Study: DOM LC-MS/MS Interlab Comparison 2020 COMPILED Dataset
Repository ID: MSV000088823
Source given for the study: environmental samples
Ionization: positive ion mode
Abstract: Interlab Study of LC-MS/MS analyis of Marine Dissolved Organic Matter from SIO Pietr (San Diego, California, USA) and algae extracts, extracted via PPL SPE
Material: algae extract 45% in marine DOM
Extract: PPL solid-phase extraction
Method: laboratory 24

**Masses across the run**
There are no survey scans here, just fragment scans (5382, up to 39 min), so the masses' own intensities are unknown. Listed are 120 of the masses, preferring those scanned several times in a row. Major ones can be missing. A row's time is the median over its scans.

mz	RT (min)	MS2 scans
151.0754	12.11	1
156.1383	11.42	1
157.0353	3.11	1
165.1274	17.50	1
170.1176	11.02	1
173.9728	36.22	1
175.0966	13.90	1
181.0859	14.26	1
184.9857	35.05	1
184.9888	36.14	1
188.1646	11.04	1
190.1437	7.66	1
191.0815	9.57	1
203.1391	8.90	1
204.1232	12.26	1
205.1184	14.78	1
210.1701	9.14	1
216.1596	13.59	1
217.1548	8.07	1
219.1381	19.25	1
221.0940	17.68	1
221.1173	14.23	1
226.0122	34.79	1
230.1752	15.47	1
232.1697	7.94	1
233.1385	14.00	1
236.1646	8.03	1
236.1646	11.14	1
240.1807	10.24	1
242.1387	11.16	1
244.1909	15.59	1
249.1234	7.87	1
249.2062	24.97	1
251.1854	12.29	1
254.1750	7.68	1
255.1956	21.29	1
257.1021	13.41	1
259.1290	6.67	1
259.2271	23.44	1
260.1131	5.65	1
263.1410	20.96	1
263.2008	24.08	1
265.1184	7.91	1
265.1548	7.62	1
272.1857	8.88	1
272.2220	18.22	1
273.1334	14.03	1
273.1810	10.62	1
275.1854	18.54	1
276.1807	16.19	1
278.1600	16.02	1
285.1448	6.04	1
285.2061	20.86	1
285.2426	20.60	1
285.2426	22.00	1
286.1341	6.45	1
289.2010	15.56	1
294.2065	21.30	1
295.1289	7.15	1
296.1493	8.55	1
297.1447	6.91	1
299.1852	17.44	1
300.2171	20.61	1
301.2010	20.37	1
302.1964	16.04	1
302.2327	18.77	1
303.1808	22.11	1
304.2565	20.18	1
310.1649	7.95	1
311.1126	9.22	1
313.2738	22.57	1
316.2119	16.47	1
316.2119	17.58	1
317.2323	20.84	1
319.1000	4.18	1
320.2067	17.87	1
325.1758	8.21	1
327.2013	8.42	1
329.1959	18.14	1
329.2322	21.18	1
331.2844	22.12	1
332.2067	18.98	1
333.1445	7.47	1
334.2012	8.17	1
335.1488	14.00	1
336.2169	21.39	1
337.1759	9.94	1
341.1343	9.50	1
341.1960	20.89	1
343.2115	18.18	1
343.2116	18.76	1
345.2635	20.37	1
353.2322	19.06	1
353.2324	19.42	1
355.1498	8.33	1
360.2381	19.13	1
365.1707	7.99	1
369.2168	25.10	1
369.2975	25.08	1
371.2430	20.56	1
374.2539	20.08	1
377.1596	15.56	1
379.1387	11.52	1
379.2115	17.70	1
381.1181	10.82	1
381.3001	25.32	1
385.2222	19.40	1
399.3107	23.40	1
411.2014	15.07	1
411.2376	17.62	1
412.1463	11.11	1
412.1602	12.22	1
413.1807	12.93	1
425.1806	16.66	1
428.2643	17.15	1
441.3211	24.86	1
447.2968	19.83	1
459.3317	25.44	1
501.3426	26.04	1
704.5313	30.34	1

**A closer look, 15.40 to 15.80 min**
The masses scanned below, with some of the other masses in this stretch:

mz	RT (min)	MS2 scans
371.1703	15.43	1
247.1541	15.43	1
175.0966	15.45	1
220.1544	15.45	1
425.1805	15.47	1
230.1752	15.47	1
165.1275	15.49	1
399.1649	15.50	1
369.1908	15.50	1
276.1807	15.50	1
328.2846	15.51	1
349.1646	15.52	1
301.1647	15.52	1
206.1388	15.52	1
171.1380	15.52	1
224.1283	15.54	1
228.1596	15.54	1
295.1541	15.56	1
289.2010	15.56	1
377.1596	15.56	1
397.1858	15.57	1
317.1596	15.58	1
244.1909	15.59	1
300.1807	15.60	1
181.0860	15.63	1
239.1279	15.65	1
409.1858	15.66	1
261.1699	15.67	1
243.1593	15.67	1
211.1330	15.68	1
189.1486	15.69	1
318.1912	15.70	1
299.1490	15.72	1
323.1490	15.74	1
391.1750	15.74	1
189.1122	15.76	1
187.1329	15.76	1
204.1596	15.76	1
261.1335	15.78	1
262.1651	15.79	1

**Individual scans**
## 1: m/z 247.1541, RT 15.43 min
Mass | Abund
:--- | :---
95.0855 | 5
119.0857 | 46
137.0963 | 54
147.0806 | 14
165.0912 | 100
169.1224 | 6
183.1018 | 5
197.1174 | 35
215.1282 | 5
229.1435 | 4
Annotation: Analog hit: Hydroxysebacic acid | O=C(O)CCCCCCC(O)CC(=O)O | [M+H]+ | delta +28.0313 | +C2H4. Ion C12H23O5+, neutral C12H22O5. The formula is firmer than the structure.
Annotated peaks: m/z 95.0855 C7H11+ (C5H12O5 lost); m/z 119.0857 C9H11+; m/z 137.0963 C9H13O+; m/z 147.0806 C10H11O+; m/z 165.0912 C10H13O2+; m/z 183.1018 C10H15O3+; m/z 229.1435 C12H21O4+ (H2O lost)

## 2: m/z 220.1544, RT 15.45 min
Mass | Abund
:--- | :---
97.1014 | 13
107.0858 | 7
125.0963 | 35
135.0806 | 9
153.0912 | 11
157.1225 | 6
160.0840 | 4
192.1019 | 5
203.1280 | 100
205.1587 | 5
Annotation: C10H22NO4+; most likely C10H18O4 as [M+NH4]+. No structure assigned.
Annotated peaks: m/z 97.1014 C7H13+ (C3H9NO4 lost); m/z 107.0858 C8H11+; m/z 125.0963 C8H13O+; m/z 135.0806 C9H11O+; m/z 153.0912 C9H13O2+; m/z 157.1225 C9H17O2+ (CH5NO2 lost); m/z 203.1280 C10H19O4+ (NH3 lost)
Candidates for C10H18O4 [M+NH4]+, with the chance of each: 23% COC(=O)CCCCCCCC(=O)O; 21% Sebacic acid, O=C(O)CCCCCCCCC(=O)O; 56% none of these

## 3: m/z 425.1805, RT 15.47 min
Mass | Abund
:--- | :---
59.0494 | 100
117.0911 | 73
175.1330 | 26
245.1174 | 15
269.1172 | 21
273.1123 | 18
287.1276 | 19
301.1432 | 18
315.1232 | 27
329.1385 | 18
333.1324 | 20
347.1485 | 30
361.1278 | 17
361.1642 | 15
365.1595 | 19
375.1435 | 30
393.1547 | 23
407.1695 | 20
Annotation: C21H29O9+; most likely C21H28O9 as [M+H]+. No structure assigned.
Annotated peaks: m/z 59.0494 C3H7O+; m/z 117.0911 C6H13O2+; m/z 175.1330 C9H19O3+; m/z 245.1174 C15H17O3+ (C6H12O6 lost); m/z 273.1123 C16H17O4+ (C5H12O5 lost); m/z 287.1276 C17H19O4+ (C4H10O5 lost); m/z 301.1432 C18H21O4+ (C3H8O5 lost); m/z 315.1232 C18H19O5+; m/z 329.1385 C19H21O5+; m/z 347.1485 C19H23O6+ (C2H6O3 lost); m/z 361.1278 C19H21O7+; m/z 361.1642 C20H25O6+ (CH2O2 + H2O lost); m/z 365.1595 C19H25O7+ (C2H4O2 lost); m/z 375.1435 C20H23O7+; m/z 393.1547 C20H25O8+ (CH4O lost); m/z 407.1695 C21H27O8+ (H2O lost)

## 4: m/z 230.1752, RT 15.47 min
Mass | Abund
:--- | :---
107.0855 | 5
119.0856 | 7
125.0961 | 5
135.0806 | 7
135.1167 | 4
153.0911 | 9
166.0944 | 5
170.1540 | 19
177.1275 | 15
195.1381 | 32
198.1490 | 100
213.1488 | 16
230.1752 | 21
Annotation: Ion formula C12H24NO3+; adduct and structure open.
Annotated peaks: m/z 107.0855 C8H11+; m/z 119.0856 C9H11+; m/z 125.0961 C8H13O+ (C4H11NO2 lost); m/z 135.0806 C9H11O+; m/z 135.1167 C10H15+; m/z 153.0911 C9H13O2+; m/z 170.1540 C10H20NO+ (C2H4O2 lost); m/z 177.1275 C12H17O+ (2 H2O + NH3 lost); m/z 195.1381 C12H19O2+ (H2O + NH3 lost); m/z 198.1490 C11H20NO2+ (CH4O lost); m/z 213.1488 C12H21O3+ (NH3 lost); m/z 230.1752 precursor

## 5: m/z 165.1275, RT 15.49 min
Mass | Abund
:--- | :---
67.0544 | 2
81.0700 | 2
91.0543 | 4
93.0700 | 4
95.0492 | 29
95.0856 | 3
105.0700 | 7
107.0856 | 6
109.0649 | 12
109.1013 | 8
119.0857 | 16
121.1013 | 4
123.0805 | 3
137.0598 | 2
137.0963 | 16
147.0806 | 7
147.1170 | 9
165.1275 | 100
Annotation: Ion formula C11H17O+; adduct and structure open.
Annotated peaks: m/z 67.0544 C5H7+ (C6H10O lost); m/z 81.0700 C6H9+ (C5H8O lost); m/z 91.0543 C7H7+ (C4H10O lost); m/z 93.0700 C7H9+ (C4H8O lost); m/z 95.0492 C6H7O+ (C5H10 lost); m/z 95.0856 C7H11+ (C4H6O lost); m/z 105.0700 C8H9+ (C3H8O lost); m/z 107.0856 C8H11+ (C3H6O lost); m/z 109.0649 C7H9O+ (C4H8 lost); m/z 109.1013 C8H13+ (C3H4O lost); m/z 119.0857 C9H11+ (C2H6O lost); m/z 121.1013 C9H13+ (C2H4O lost); m/z 123.0805 C8H11O+ (C3H6 lost); m/z 137.0963 C9H13O+ (C2H4 lost); m/z 147.1170 C11H15+ (H2O lost); m/z 165.1275 precursor

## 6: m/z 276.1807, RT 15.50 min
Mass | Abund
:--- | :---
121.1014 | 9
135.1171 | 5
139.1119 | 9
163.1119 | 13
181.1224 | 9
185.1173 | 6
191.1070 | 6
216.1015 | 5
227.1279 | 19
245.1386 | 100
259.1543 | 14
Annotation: Ion formula C13H26NO5+; adduct and structure open.
Annotated peaks: m/z 121.1014 C9H13+; m/z 135.1171 C10H15+; m/z 139.1119 C9H15O+ (C4H11NO4 lost); m/z 163.1119 C11H15O+; m/z 181.1224 C11H17O2+; m/z 185.1173 C10H17O3+ (C3H9NO2 lost); m/z 191.1070 C12H15O2+; m/z 227.1279 C12H19O4+; m/z 245.1386 C12H21O5+ (CH5N lost); m/z 259.1543 C13H23O5+ (NH3 lost)

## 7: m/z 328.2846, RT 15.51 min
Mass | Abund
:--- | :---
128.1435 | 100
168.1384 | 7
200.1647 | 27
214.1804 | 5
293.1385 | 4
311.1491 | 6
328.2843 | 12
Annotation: Ion formula C19H38NO3+; adduct and structure open.
Annotated peaks: m/z 128.1435 C8H18N+; m/z 168.1384 C10H18NO+ (C9H20O2 lost); m/z 200.1647 C11H22NO2+ (C8H16O lost); m/z 214.1804 C12H24NO2+ (C7H14O lost); m/z 328.2843 precursor

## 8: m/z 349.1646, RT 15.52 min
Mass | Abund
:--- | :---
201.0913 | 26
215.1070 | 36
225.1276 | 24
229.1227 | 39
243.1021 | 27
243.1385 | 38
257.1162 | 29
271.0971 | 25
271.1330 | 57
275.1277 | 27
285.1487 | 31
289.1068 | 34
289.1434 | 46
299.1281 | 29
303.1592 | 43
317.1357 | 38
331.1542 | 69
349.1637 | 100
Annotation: Ion formula C19H25O6+; adduct and structure open.
Annotated peaks: m/z 201.0913 C13H13O2+ (C6H12O4 lost); m/z 215.1070 C14H15O2+ (C5H10O4 lost); m/z 225.1276 C16H17O+ (C3H8O5 lost); m/z 229.1227 C15H17O2+ (C4H8O4 lost); m/z 243.1021 C15H15O3+ (C4H10O3 lost); m/z 243.1385 C16H19O2+ (C3H6O4 lost); m/z 271.0971 C16H15O4+; m/z 271.1330 C17H19O3+ (C2H6O3 lost); m/z 275.1277 C16H19O4+ (C3H6O2 lost); m/z 285.1487 C18H21O3+ (CH2O2 + H2O lost); m/z 289.1068 C16H17O5+ (C3H8O lost); m/z 289.1434 C17H21O4+ (C2H4O2 lost); m/z 299.1281 C18H19O4+; m/z 303.1592 C18H23O4+ (CH2O2 lost); m/z 331.1542 C19H23O5+ (H2O lost); m/z 349.1637 precursor

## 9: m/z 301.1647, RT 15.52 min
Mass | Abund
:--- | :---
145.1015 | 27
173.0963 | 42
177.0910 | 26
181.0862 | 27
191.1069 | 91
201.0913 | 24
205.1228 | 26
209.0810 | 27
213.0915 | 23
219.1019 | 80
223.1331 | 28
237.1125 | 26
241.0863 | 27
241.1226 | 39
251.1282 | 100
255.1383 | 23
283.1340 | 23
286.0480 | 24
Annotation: C15H25O6+; most likely C15H24O6 as [M+H]+. No structure assigned.
Annotated peaks: m/z 145.1015 C11H13+; m/z 173.0963 C12H13O+; m/z 181.0862 C10H13O3+ (C5H12O3 lost); m/z 191.1069 C12H15O2+; m/z 201.0913 C13H13O2+; m/z 205.1228 C13H17O2+; m/z 213.0915 C14H13O2+; m/z 219.1019 C13H15O3+; m/z 223.1331 C13H19O3+ (C2H6O3 lost); m/z 237.1125 C13H17O4+; m/z 251.1282 C14H19O4+

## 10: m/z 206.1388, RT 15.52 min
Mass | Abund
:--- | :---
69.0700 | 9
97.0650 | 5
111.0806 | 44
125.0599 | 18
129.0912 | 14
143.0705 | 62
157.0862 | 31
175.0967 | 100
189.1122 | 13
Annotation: C9H20NO4+; most likely C9H16O4 as [M+NH4]+. No structure assigned.
Annotated peaks: m/z 69.0700 C5H9+ (C4H11NO4 lost); m/z 97.0650 C6H9O+; m/z 111.0806 C7H11O+; m/z 125.0599 C7H9O2+; m/z 129.0912 C7H13O2+ (C2H7NO2 lost); m/z 143.0705 C7H11O3+; m/z 157.0862 C8H13O3+; m/z 175.0967 C8H15O4+ (CH5N lost); m/z 189.1122 C9H17O4+ (NH3 lost)
Candidates for C9H16O4 [M+NH4]+, with the chance of each: 7% Dimethyl pimelate, COC(=O)CCCCCC(=O)OC; 4% Azelaic acid, O=C(O)CCCCCCCC(=O)O; 3% dimethyl 2-butylpropanedioate, CCCCC(C(=O)OC)C(=O)OC; 86% none of these

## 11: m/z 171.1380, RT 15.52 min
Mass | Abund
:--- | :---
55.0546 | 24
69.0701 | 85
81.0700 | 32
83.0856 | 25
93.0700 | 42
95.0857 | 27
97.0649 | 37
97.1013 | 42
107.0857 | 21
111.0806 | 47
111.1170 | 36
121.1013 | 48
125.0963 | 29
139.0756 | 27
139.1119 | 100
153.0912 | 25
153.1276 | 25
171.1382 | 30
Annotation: Ion formula C10H19O2+; adduct and structure open.
Annotated peaks: m/z 55.0546 C4H7+ (C6H12O2 lost); m/z 69.0701 C5H9+ (C5H10O2 lost); m/z 81.0700 C6H9+ (C4H10O2 lost); m/z 83.0856 C6H11+ (C4H8O2 lost); m/z 93.0700 C7H9+; m/z 95.0857 C7H11+ (C3H8O2 lost); m/z 97.0649 C6H9O+ (C4H10O lost); m/z 97.1013 C7H13+ (C3H6O2 lost); m/z 107.0857 C8H11+; m/z 111.0806 C7H11O+ (C3H8O lost); m/z 111.1170 C8H15+ (C2H4O2 lost); m/z 121.1013 C9H13+; m/z 125.0963 C8H13O+ (C2H6O lost); m/z 139.1119 C9H15O+ (CH4O lost); m/z 153.1276 C10H17O+ (H2O lost); m/z 171.1382 precursor

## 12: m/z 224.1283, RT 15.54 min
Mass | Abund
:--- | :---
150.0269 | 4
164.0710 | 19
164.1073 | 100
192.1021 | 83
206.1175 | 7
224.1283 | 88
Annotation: Ion formula C12H18NO3+; adduct and structure open.
Annotated peaks: m/z 164.0710 C9H10NO2+ (C3H8O lost); m/z 164.1073 C10H14NO+ (C2H4O2 lost); m/z 192.1021 C11H14NO2+ (CH4O lost); m/z 206.1175 C12H16NO2+ (H2O lost); m/z 224.1283 precursor

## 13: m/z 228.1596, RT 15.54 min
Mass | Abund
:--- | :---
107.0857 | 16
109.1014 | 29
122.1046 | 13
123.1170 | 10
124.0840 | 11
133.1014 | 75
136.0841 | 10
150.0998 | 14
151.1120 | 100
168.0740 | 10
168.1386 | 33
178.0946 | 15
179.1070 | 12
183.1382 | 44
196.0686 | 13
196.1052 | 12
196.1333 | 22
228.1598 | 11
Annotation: Ion formula C12H22NO3+; adduct and structure open.
Annotated peaks: m/z 107.0857 C8H11+ (C4H11NO3 lost); m/z 109.1014 C8H13+ (C4H9NO3 lost); m/z 123.1170 C9H15+ (C3H7NO3 lost); m/z 133.1014 C10H13+; m/z 151.1120 C10H15O+ (C2H7NO2 lost); m/z 168.1386 C10H18NO+ (C2H4O2 lost); m/z 179.1070 C11H15O2+; m/z 183.1382 C11H19O2+ (CH3NO lost); m/z 196.1333 C11H18NO2+ (CH4O lost); m/z 228.1598 precursor

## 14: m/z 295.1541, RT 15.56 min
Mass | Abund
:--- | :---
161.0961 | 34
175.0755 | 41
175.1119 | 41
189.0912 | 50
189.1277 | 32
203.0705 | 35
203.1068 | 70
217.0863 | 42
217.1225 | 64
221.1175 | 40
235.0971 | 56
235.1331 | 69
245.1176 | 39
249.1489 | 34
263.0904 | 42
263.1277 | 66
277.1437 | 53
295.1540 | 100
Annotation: C16H23O5+; most likely C16H22O5 as [M+H]+. No structure assigned.
Annotated peaks: m/z 161.0961 C11H13O+ (C5H10O4 lost); m/z 175.0755 C11H11O2+ (C5H12O3 lost); m/z 175.1119 C12H15O+ (C4H8O4 lost); m/z 189.0912 C12H13O2+ (C4H10O3 lost); m/z 189.1277 C13H17O+ (C3H6O4 lost); m/z 203.1068 C13H15O2+ (C3H8O3 lost); m/z 217.0863 C13H13O3+; m/z 217.1225 C14H17O2+ (C2H6O3 lost); m/z 221.1175 C13H17O3+ (C3H6O2 lost); m/z 235.0971 C13H15O4+ (C3H8O lost); m/z 235.1331 C14H19O3+ (C2H4O2 lost); m/z 245.1176 C15H17O3+; m/z 249.1489 C15H21O3+ (CH2O2 lost); m/z 263.1277 C15H19O4+ (CH4O lost); m/z 277.1437 C16H21O4+ (H2O lost); m/z 295.1540 precursor

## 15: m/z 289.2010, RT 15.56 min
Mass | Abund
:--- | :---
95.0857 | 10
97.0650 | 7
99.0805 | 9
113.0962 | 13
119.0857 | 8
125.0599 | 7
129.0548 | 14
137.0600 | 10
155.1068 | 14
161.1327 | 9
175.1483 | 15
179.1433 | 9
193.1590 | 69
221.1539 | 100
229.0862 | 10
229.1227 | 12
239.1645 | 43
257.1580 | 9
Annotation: C15H29O5+; most likely C15H28O5 as [M+H]+. No structure assigned.
Annotated peaks: m/z 95.0857 C7H11+ (C8H18O5 lost); m/z 97.0650 C6H9O+ (C9H20O4 lost); m/z 99.0805 C6H11O+ (C9H18O4 lost); m/z 113.0962 C7H13O+ (C8H16O4 lost); m/z 119.0857 C9H11+; m/z 125.0599 C7H9O2+; m/z 129.0548 C6H9O3+ (C9H20O2 lost); m/z 137.0600 C8H9O2+; m/z 155.1068 C9H15O2+ (C6H14O3 lost); m/z 161.1327 C12H17+; m/z 175.1483 C13H19+; m/z 179.1433 C12H19O+; m/z 193.1590 C13H21O+; m/z 221.1539 C14H21O2+; m/z 239.1645 C14H23O3+

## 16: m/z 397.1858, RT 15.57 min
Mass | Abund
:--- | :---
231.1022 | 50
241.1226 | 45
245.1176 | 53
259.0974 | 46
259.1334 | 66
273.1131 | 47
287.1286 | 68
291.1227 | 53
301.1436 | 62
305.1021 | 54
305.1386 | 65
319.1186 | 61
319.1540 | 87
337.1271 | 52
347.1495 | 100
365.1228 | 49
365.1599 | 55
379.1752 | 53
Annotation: C20H29O8+; most likely C20H28O8 as [M+H]+. No structure assigned.
Annotated peaks: m/z 231.1022 C14H15O3+ (C6H14O5 lost); m/z 245.1176 C15H17O3+ (C5H12O5 lost); m/z 259.1334 C16H19O3+ (C4H10O5 lost); m/z 287.1286 C17H19O4+; m/z 291.1227 C16H19O5+ (C4H10O3 lost); m/z 301.1436 C18H21O4+; m/z 305.1386 C17H21O5+ (C3H8O3 lost); m/z 319.1186 C17H19O6+; m/z 319.1540 C18H23O5+ (C2H6O3 lost); m/z 347.1495 C19H23O6+; m/z 365.1599 C19H25O7+ (CH4O lost); m/z 379.1752 C20H27O7+ (H2O lost)

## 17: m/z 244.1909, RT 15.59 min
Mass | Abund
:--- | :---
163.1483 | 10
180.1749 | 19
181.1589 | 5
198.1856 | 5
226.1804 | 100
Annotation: C13H26NO3+; most likely C13H25NO3 as [M+H]+. No structure assigned. Class: Fatty Acyls.
Annotated peaks: m/z 163.1483 C12H19+; m/z 180.1749 C12H22N+ (CH2O2 + H2O lost); m/z 181.1589 C12H21O+ (CH5NO2 lost); m/z 198.1856 C12H24NO+ (CH2O2 lost); m/z 226.1804 C13H24NO2+ (H2O lost)
Candidates for C13H25NO3 [M+H]+, with the chance of each: 21% 13-amino-13-oxotridecanoic acid, NC(=O)CCCCCCCCCCCC(=O)O (in silico); 79% none of these

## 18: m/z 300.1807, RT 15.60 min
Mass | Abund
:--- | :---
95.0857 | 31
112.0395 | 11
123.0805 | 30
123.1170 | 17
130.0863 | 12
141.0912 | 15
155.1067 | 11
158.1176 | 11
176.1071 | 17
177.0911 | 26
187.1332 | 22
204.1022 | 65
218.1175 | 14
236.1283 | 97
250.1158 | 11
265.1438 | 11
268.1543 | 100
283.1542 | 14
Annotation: Ion formula C15H26NO5+; adduct and structure open.
Annotated peaks: m/z 95.0857 C7H11+; m/z 112.0395 C5H6NO2+ (C10H20O3 lost); m/z 123.0805 C8H11O+ (C7H15NO4 lost); m/z 123.1170 C9H15+ (C6H11NO5 lost); m/z 130.0863 C6H12NO2+ (C9H14O3 lost); m/z 141.0912 C8H13O2+ (C7H13NO3 lost); m/z 155.1067 C9H15O2+ (C6H11NO3 lost); m/z 158.1176 C8H16NO2+ (C7H10O3 lost); m/z 187.1332 C10H19O3+ (C5H7NO2 lost); m/z 204.1022 C12H14NO2+; m/z 218.1175 C13H16NO2+; m/z 236.1283 C13H18NO3+; m/z 265.1438 C15H21O4+ (H2O + NH3 lost); m/z 268.1543 C14H22NO4+ (CH4O lost); m/z 283.1542 C15H23O5+ (NH3 lost)

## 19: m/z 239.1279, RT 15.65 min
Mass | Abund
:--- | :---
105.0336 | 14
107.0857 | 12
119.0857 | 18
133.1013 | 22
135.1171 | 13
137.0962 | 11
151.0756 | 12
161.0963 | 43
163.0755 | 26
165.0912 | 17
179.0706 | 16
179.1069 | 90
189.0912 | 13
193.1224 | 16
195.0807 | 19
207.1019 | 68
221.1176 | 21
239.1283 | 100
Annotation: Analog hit: Methyl jasmonate | CCC=CCC1C(=O)CCC1CC(=O)OC | [M+H]+ | delta +13.9793 | +O -H2. Formula C13H18O4, [M+H]+. The scaffold is a hypothesis.
Annotated peaks: m/z 105.0336 C7H5O+ (C6H14O3 lost); m/z 107.0857 C8H11+ (C5H8O4 lost); m/z 119.0857 C9H11+ (C4H8O4 lost); m/z 133.1013 C10H13+ (C3H6O4 lost); m/z 137.0962 C9H13O+ (C4H6O3 lost); m/z 151.0756 C9H11O2+ (C4H8O2 lost); m/z 161.0963 C11H13O+ (C2H6O3 lost); m/z 163.0755 C10H11O2+ (C3H8O2 lost); m/z 165.0912 C10H13O2+ (C3H6O2 lost); m/z 179.0706 C10H11O3+ (C3H8O lost); m/z 179.1069 C11H15O2+ (C2H4O2 lost); m/z 189.0912 C12H13O2+; m/z 193.1224 C12H17O2+ (CH2O2 lost); m/z 207.1019 C12H15O3+ (CH4O lost); m/z 221.1176 C13H17O3+ (H2O lost); m/z 239.1283 precursor

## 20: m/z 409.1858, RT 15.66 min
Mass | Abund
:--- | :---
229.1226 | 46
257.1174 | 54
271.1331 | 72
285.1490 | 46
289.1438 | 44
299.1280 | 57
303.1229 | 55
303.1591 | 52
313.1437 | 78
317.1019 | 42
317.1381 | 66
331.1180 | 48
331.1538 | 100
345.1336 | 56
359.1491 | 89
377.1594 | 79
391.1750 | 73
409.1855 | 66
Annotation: C21H29O8+; most likely C21H28O8 as [M+H]+. No structure assigned.
Annotated peaks: m/z 229.1226 C15H17O2+ (C6H12O6 lost); m/z 257.1174 C16H17O3+ (C5H12O5 lost); m/z 271.1331 C17H19O3+ (C4H10O5 lost); m/z 285.1490 C18H21O3+ (C3H8O5 lost); m/z 289.1438 C17H21O4+ (C4H8O4 lost); m/z 299.1280 C18H19O4+; m/z 303.1229 C17H19O5+ (C4H10O3 lost); m/z 303.1591 C18H23O4+ (C3H6O4 lost); m/z 313.1437 C19H21O4+; m/z 317.1381 C18H21O5+ (C3H8O3 lost); m/z 331.1180 C18H19O6+; m/z 331.1538 C19H23O5+ (C2H6O3 lost); m/z 345.1336 C19H21O6+; m/z 359.1491 C20H23O6+; m/z 377.1594 C20H25O7+ (CH4O lost); m/z 391.1750 C21H27O7+ (H2O lost); m/z 409.1855 precursor

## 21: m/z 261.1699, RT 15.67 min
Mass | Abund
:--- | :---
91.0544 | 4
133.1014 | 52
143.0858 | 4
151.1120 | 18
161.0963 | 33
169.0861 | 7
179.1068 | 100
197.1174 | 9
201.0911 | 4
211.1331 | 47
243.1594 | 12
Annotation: C13H25O5+; most likely C13H24O5 as [M+H]+. No structure assigned. Class: Fatty Acyls.
Annotated peaks: m/z 91.0544 C7H7+; m/z 133.1014 C10H13+; m/z 143.0858 C11H11+; m/z 151.1120 C10H15O+; m/z 161.0963 C11H13O+; m/z 179.1068 C11H15O2+; m/z 197.1174 C11H17O3+; m/z 211.1331 C12H19O3+; m/z 243.1594 C13H23O4+ (H2O lost)

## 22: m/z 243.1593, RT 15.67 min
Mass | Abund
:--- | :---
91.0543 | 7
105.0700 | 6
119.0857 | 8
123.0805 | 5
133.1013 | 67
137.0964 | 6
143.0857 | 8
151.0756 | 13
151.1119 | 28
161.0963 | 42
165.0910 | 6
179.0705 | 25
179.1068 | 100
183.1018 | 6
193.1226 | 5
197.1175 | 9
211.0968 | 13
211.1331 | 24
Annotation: C13H23O4+; most likely C13H22O4 as [M+H]+. No structure assigned.
Annotated peaks: m/z 91.0543 C7H7+; m/z 105.0700 C8H9+; m/z 119.0857 C9H11+; m/z 123.0805 C8H11O+ (C5H12O3 lost); m/z 133.1013 C10H13+; m/z 137.0964 C9H13O+ (C4H10O3 lost); m/z 143.0857 C11H11+; m/z 151.1119 C10H15O+ (C3H8O3 lost); m/z 161.0963 C11H13O+; m/z 165.0910 C10H13O2+; m/z 179.1068 C11H15O2+; m/z 183.1018 C10H15O3+ (C3H8O lost); m/z 193.1226 C12H17O2+; m/z 197.1175 C11H17O3+ (C2H6O lost); m/z 211.1331 C12H19O3+ (CH4O lost)
Candidates for C13H22O4 [M+H]+, with the chance of each: 26% dimethyl undec-3-enedioate, COC(=O)CC=CCCCCCCC(=O)OC; 5% dimethyl 5-methylidenedecanedioate, C=C(CCCCC(=O)OC)CCCC(=O)OC; 69% none of these

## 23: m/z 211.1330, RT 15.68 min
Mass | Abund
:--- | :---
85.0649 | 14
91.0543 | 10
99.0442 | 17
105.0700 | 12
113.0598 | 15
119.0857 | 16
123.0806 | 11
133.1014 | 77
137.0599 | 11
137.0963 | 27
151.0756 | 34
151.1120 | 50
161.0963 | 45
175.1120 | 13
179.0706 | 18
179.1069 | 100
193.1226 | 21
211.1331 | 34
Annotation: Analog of Methyl jasmonate (CCC=CCC1C(=O)CCC1CC(=O)OC); mass difference -14.0157, -CH2. So [M+H]+ of C12H18O3. Likely change: one CH2 fewer (demethylated form or lower homolog). The link is tentative.
Annotated peaks: m/z 85.0649 C5H9O+ (C7H10O2 lost); m/z 91.0543 C7H7+ (C5H12O3 lost); m/z 105.0700 C8H9+ (C4H10O3 lost); m/z 119.0857 C9H11+ (C3H8O3 lost); m/z 123.0806 C8H11O+ (C4H8O2 lost); m/z 133.1014 C10H13+ (C2H6O3 lost); m/z 137.0599 C8H9O2+ (C4H10O lost); m/z 137.0963 C9H13O+ (C3H6O2 lost); m/z 151.0756 C9H11O2+ (C3H8O lost); m/z 151.1120 C10H15O+ (C2H4O2 lost); m/z 161.0963 C11H13O+; m/z 175.1120 C12H15O+ (2 H2O lost); m/z 179.1069 C11H15O2+ (CH4O lost); m/z 193.1226 C12H17O2+ (H2O lost); m/z 211.1331 precursor

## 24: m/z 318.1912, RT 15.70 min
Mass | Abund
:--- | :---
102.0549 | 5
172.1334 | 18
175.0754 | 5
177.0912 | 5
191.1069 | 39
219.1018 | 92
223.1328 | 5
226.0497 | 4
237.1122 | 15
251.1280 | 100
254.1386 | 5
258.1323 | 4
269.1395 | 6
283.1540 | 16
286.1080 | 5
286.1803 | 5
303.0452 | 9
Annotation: C15H28NO6+; most likely C15H24O6 as [M+NH4]+. No structure assigned.
Annotated peaks: m/z 172.1334 C9H18NO2+ (C6H10O4 lost); m/z 191.1069 C12H15O2+; m/z 219.1018 C13H15O3+; m/z 223.1328 C13H19O3+; m/z 237.1122 C13H17O4+; m/z 251.1280 C14H19O4+; m/z 254.1386 C13H20NO4+; m/z 269.1395 C14H21O5+; m/z 283.1540 C15H23O5+ (H2O + NH3 lost)

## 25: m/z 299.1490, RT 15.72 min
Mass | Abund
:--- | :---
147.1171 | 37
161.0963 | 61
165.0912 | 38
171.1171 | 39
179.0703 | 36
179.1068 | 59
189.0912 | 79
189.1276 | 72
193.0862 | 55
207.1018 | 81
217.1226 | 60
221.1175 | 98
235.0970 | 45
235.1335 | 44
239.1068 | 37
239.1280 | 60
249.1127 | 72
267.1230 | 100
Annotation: C15H23O6+; most likely C15H22O6 as [M+H]+. No structure assigned.
Annotated peaks: m/z 147.1171 C11H15+ (C4H8O6 lost); m/z 161.0963 C11H13O+ (C4H10O5 lost); m/z 165.0912 C10H13O2+ (C5H10O4 lost); m/z 171.1171 C13H15+; m/z 179.0703 C10H11O3+ (C5H12O3 lost); m/z 179.1068 C11H15O2+ (C4H8O4 lost); m/z 189.0912 C12H13O2+; m/z 189.1276 C13H17O+ (C2H6O5 lost); m/z 193.0862 C11H13O3+ (C4H10O3 lost); m/z 207.1018 C12H15O3+ (C3H8O3 lost); m/z 217.1226 C14H17O2+; m/z 221.1175 C13H17O3+ (C2H6O3 lost); m/z 235.0970 C13H15O4+; m/z 235.1335 C14H19O3+ (CH2O2 + H2O lost); m/z 239.1280 C13H19O4+ (C2H4O2 lost); m/z 249.1127 C14H17O4+; m/z 267.1230 C14H19O5+ (CH4O lost)

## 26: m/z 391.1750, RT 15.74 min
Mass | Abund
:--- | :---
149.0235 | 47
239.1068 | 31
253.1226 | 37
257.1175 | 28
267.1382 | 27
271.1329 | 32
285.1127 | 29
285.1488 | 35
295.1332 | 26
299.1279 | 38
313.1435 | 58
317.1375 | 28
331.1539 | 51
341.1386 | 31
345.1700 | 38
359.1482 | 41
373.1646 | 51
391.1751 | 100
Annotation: C21H27O7+; most likely C21H26O7 as [M+H]+. No structure assigned.
Annotated peaks: m/z 149.0235 C8H5O3+; m/z 239.1068 C16H15O2+ (C5H12O5 lost); m/z 253.1226 C17H17O2+ (C4H10O5 lost); m/z 257.1175 C16H17O3+ (C5H10O4 lost); m/z 267.1382 C18H19O2+ (C3H8O5 lost); m/z 271.1329 C17H19O3+ (C4H8O4 lost); m/z 285.1127 C17H17O4+ (C4H10O3 lost); m/z 285.1488 C18H21O3+ (C3H6O4 lost); m/z 295.1332 C19H19O3+; m/z 299.1279 C18H19O4+ (C3H8O3 lost); m/z 313.1435 C19H21O4+ (C2H6O3 lost); m/z 331.1539 C19H23O5+ (C2H4O2 lost); m/z 341.1386 C20H21O5+; m/z 345.1700 C20H25O5+ (CH2O2 lost); m/z 373.1646 C21H25O6+ (H2O lost); m/z 391.1751 precursor
Candidates for C21H26O7 [M+H]+, with the chance of each: 8% COC1=CC(O)C2CC3OC(=O)CC4C(C)=C(OC)C(=O)C(C2(C)C1=O)C34C; 6% Salvinorin B, COC(=O)C1CC(O)C(=O)C2C1(C)CCC1C(=O)OC(c3ccoc3)CC12C; 86% none of these

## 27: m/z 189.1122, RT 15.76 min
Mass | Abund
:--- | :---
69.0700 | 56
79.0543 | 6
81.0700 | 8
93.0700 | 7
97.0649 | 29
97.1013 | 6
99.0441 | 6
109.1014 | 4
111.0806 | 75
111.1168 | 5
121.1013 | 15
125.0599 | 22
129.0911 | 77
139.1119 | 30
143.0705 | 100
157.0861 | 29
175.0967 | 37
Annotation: Ion formula C9H17O4+; adduct and structure open.
Annotated peaks: m/z 69.0700 C5H9+ (C4H8O4 lost); m/z 79.0543 C6H7+; m/z 81.0700 C6H9+ (C3H8O4 lost); m/z 93.0700 C7H9+; m/z 97.0649 C6H9O+ (C3H8O3 lost); m/z 97.1013 C7H13+ (C2H4O4 lost); m/z 99.0441 C5H7O2+ (C4H10O2 lost); m/z 109.1014 C8H13+ (CH4O4 lost); m/z 111.0806 C7H11O+ (C2H6O3 lost); m/z 111.1168 C8H15+ (CH2O4 lost); m/z 125.0599 C7H9O2+; m/z 129.0911 C7H13O2+ (C2H4O2 lost); m/z 143.0705 C7H11O3+ (C2H6O lost); m/z 157.0861 C8H13O3+ (CH4O lost); m/z 175.0967 C8H15O4+ (CH2 lost)

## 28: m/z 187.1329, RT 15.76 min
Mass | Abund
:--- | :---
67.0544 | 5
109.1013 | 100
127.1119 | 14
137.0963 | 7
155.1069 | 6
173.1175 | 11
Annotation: Ion formula C10H19O3+; adduct and structure open.
Annotated peaks: m/z 67.0544 C5H7+ (C5H12O3 lost); m/z 109.1013 C8H13+ (C2H6O3 lost); m/z 127.1119 C8H15O+ (C2H4O2 lost); m/z 137.0963 C9H13O+; m/z 155.1069 C9H15O2+ (CH4O lost); m/z 173.1175 C9H17O3+ (CH2 lost)

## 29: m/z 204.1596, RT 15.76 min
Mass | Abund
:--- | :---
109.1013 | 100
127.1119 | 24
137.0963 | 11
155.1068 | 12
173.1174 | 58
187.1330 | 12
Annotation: Ion formula C10H22NO3+; adduct and structure open.
Annotated peaks: m/z 109.1013 C8H13+; m/z 127.1119 C8H15O+ (C2H7NO2 lost); m/z 137.0963 C9H13O+; m/z 155.1068 C9H15O2+; m/z 173.1174 C9H17O3+ (CH5N lost); m/z 187.1330 C10H19O3+ (NH3 lost)

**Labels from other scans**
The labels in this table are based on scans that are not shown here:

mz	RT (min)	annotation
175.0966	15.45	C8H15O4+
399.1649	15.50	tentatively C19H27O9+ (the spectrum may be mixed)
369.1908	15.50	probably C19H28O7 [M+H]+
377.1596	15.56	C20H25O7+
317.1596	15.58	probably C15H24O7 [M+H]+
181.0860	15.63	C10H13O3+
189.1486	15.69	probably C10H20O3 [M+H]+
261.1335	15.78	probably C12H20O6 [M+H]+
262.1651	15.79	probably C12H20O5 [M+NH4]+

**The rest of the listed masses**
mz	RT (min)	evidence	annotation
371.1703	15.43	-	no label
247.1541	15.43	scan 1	probably C12H22O5 [M+H]+
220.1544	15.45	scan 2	probably C10H18O4 [M+NH4]+
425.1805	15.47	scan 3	probably C21H28O9 [M+H]+
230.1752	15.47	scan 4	C12H24NO3+
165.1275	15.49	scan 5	C11H17O+
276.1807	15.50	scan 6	C13H26NO5+
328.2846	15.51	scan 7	C19H38NO3+
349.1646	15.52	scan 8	C19H25O6+
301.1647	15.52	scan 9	probably C15H24O6 [M+H]+
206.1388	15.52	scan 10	probably C9H16O4 [M+NH4]+
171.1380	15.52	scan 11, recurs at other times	C10H19O2+ (perhaps background, or a peak's tail)
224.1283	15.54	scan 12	C12H18NO3+
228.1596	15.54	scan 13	C12H22NO3+
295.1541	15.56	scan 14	probably C16H22O5 [M+H]+
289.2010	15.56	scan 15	probably C15H28O5 [M+H]+
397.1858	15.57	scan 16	probably C20H28O8 [M+H]+
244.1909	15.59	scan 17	probably C13H25NO3 [M+H]+
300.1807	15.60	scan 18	C15H26NO5+
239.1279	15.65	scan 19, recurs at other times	probably C13H18O4 [M+H]+ (perhaps background, or a peak's tail)
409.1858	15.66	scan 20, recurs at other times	probably C21H28O8 [M+H]+ (perhaps background, or a peak's tail)
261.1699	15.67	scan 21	probably C13H24O5 [M+H]+
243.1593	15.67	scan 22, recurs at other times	probably C13H22O4 [M+H]+ (perhaps background, or a peak's tail)
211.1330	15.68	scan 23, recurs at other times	probably C12H18O3 [M+H]+ (perhaps background, or a peak's tail)
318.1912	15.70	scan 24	probably C15H24O6 [M+NH4]+
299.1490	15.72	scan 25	probably C15H22O6 [M+H]+
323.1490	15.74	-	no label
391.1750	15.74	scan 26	probably C21H26O7 [M+H]+
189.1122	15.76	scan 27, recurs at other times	C9H17O4+ (perhaps background, or a peak's tail)
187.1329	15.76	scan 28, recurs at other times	C10H19O3+ (perhaps background, or a peak's tail)
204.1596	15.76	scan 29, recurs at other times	C10H22NO3+ (perhaps background, or a peak's tail)